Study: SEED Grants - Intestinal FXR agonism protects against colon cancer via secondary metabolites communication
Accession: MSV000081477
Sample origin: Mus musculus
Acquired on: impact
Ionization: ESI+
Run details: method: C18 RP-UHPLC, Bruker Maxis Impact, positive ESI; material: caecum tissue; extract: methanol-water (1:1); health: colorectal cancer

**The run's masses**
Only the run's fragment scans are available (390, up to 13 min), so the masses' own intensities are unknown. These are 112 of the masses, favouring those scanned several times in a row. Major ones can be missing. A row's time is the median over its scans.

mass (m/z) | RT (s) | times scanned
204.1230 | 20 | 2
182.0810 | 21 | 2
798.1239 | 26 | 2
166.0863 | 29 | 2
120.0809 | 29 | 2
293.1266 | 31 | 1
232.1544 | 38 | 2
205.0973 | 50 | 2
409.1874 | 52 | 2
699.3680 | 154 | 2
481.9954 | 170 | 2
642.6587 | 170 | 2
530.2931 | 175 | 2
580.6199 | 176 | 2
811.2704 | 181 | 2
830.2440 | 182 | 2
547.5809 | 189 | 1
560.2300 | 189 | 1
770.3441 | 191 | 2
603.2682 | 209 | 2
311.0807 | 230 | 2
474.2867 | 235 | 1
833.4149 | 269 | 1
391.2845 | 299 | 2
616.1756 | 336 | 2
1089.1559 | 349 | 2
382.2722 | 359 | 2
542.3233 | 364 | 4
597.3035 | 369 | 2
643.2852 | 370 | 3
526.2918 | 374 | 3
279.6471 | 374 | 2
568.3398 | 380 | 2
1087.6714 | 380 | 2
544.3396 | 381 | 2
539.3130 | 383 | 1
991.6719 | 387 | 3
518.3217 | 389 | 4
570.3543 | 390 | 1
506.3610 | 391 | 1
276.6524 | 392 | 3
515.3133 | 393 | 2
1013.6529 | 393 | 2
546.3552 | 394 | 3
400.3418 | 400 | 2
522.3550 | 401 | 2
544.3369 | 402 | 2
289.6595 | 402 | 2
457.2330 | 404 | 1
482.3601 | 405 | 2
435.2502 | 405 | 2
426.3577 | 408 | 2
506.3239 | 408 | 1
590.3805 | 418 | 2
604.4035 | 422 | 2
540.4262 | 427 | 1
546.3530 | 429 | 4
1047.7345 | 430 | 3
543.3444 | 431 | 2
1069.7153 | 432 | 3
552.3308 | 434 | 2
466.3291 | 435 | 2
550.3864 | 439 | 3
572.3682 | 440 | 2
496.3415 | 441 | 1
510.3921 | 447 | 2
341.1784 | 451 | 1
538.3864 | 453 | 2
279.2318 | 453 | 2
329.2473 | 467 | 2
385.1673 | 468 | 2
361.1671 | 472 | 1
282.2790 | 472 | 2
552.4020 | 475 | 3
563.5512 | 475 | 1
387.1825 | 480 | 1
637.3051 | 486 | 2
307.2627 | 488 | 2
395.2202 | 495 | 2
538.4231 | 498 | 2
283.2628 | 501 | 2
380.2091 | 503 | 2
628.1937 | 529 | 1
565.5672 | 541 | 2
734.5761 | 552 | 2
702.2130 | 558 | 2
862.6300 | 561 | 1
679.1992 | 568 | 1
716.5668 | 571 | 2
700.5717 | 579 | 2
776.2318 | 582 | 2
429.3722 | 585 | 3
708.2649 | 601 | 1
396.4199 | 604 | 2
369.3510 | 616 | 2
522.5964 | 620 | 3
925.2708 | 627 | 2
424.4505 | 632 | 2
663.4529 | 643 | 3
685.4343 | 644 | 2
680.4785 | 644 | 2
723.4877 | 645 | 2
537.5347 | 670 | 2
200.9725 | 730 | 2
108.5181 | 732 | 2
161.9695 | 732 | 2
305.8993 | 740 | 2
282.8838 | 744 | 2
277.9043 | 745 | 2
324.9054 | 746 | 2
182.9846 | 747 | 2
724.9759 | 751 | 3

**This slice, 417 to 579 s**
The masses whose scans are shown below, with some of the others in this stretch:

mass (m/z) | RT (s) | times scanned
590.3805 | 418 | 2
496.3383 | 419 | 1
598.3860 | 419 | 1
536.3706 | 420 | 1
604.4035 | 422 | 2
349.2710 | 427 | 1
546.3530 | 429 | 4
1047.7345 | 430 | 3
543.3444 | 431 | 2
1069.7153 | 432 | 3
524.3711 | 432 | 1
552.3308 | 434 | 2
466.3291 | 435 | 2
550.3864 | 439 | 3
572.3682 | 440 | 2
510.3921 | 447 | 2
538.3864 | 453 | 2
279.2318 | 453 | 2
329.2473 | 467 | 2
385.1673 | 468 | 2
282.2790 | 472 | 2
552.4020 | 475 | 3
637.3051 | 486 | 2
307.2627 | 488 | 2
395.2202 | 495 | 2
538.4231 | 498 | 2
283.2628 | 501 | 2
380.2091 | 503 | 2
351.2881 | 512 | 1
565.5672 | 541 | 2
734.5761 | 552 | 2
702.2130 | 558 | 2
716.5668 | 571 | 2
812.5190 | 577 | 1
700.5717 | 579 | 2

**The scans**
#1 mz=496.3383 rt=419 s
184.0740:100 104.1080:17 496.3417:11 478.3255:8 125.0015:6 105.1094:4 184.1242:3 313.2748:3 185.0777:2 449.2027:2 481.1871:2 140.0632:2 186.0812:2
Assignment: Lipid: LPC 16:0 (C24H50NO7P, [M+H]+).

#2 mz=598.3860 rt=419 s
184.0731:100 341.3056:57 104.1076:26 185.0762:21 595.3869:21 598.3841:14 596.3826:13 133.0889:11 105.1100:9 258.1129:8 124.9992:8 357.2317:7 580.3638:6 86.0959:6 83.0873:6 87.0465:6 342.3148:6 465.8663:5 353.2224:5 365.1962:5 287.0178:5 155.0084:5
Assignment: Fragments are those of a lysophosphatidylcholine. Mass fits LPC 24:5, C32H56NO7P, as [M+H]+. Double-bond position and branching are not determined.

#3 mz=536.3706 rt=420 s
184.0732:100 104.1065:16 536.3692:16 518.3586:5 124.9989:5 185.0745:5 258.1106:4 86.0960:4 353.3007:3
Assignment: [M+H]+ of LPC 19:1, C27H54NO7P (rule-based lipid annotation).

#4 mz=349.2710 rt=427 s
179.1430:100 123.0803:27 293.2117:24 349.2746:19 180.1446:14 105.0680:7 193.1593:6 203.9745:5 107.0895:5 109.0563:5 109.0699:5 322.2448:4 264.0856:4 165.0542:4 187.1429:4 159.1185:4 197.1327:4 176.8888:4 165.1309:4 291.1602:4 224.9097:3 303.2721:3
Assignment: Best ion formula, uncertain: C20H38NaO3+. This ion alone may not settle the call. (p = 0.85)

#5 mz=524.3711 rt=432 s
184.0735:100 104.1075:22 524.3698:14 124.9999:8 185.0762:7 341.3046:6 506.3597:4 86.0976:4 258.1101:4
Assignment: LPC 18:0, C26H54NO7P, [M+H]+; lysophosphatidylcholine by its class-specific fragments. Branching and the place of the chain on the backbone are not determined.

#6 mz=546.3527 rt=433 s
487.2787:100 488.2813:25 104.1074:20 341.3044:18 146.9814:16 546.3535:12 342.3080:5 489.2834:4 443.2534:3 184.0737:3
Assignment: Appears at about the same time as scan 5, and the two masses fit one molecule, C26H54NO7P, as [M+H]+ there and [M+Na]+ here. [M+Na]+ of LPC 18:0, C26H54NO7P; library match, given at the level the spectrum supports. Branching and the place of the chain on the backbone are not determined. Class: lysophosphatidylcholine.

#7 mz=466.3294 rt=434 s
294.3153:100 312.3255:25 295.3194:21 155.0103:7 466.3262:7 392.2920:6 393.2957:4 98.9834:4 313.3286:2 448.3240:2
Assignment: C23H49NO6P+; most likely C23H48NO6P as [M+H]+. No structure assigned. (p = 0.98). Likely class: Glycerophospholipids.
Ranked candidates for C23H48NO6P [M+H]+:
CCCCCCCCC=CCCCCCCCCNCCOP(=O)(O)OCC(O)CO (in silico), p=9%
not listed, p=91%

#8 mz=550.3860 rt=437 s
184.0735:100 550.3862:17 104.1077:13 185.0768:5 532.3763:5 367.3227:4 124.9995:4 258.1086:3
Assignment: [M+H]+ of LPC 20:1, C28H56NO7P (rule-based lipid annotation).

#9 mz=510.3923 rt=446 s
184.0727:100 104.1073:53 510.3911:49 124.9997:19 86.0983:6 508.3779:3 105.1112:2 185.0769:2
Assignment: [M+H]+ of LPC O-18:0, C26H56NO6P; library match, given at the level the spectrum supports. Class: ether lysophosphatidylcholine.

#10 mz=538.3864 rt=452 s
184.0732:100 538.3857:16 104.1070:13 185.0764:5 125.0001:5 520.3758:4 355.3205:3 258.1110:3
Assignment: Lipid: LPC 19:0 (C27H56NO7P, [M+H]+). Branching and the place of the chain on the backbone are not determined.

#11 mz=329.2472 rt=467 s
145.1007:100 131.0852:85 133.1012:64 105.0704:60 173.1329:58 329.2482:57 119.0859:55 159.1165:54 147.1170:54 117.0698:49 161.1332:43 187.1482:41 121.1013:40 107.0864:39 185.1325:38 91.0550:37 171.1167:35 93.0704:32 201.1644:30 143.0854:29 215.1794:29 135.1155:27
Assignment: The ion is C22H33O2+. (p = 1.00) Likely class: Fatty Acyls.

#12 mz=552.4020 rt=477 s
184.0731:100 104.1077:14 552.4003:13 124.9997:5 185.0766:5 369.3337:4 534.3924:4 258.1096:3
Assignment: Lipid: LPC 20:0 (C28H58NO7P, [M+H]+). The spectrum gives chain length, not branching or attachment site.

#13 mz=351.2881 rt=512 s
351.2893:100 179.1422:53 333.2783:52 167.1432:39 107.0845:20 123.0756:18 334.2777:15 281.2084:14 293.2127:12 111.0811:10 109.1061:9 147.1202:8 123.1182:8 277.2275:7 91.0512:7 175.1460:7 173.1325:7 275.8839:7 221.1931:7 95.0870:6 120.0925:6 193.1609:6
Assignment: Precursor loses H2O to 333.2783. Best ion formula, uncertain: C22H39O3+. This scan alone may not settle the call.

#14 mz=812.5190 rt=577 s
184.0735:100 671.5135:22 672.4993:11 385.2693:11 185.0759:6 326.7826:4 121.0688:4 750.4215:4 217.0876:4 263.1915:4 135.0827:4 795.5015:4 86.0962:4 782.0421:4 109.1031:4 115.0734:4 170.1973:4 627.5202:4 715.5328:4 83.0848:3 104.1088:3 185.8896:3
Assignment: Best ion formula, uncertain: C45H76NNaO8P+. (p = 0.56) Likely class: Glycerophospholipids.

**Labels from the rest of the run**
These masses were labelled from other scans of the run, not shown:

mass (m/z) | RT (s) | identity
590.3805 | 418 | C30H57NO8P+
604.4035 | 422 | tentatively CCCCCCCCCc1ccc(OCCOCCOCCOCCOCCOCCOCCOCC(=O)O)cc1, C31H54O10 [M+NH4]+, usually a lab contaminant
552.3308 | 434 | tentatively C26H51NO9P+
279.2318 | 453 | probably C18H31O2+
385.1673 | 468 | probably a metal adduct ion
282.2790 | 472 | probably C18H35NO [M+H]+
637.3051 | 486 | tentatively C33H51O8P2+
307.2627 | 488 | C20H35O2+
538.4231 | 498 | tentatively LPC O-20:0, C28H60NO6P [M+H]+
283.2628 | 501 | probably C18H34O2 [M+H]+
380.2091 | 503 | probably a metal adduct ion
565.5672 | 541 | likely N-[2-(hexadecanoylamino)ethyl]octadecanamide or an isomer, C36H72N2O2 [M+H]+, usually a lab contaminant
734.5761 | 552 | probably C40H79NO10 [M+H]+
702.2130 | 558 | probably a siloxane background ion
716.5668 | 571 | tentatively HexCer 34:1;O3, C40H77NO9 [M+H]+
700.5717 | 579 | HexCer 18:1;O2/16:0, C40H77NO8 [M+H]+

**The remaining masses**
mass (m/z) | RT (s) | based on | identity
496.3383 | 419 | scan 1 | LPC 16:0, C24H50NO7P [M+H]+
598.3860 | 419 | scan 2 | LPC 24:5, C32H56NO7P [M+H]+
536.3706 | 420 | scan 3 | LPC 19:1, C27H54NO7P [M+H]+
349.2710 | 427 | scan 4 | tentatively C20H38NaO3+
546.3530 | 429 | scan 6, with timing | probably [M+Na]+ of the molecule that gives 524.3711 (LPC 18:0)
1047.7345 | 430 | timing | probably [2M+H]+ of the molecule that gives 524.3711 (LPC 18:0)
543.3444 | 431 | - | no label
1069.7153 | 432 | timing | probably [2M+Na]+ of the molecule that gives 524.3711 (LPC 18:0)
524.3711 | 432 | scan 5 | LPC 18:0, C26H54NO7P [M+H]+
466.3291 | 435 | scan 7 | probably C23H48NO6P [M+H]+
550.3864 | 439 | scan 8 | LPC 20:1, C28H56NO7P [M+H]+
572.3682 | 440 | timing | probably [M+Na]+ of the molecule that gives 550.3864 (LPC 20:1)
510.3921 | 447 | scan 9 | putatively LPC O-18:0, C26H56NO6P [M+H]+
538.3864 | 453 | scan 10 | LPC 19:0, C27H56NO7P [M+H]+
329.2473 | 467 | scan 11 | C22H33O2+
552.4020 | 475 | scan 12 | LPC 20:0, C28H58NO7P [M+H]+
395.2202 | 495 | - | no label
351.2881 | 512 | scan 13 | tentatively C22H39O3+
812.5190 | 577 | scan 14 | tentatively C45H76NNaO8P+

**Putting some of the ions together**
- At 432 s, 4 masses probably come from one molecule, LPC 18:0 (C26H54NO7P): 524.3711 [M+H]+, 546.3530 [M+Na]+, 1047.7345 [2M+H]+ and 1069.7153 [2M+Na]+.
- At 439 s, 2 masses probably come from one molecule, LPC 20:1 (C28H56NO7P): 550.3864 [M+H]+ and 572.3682 [M+Na]+.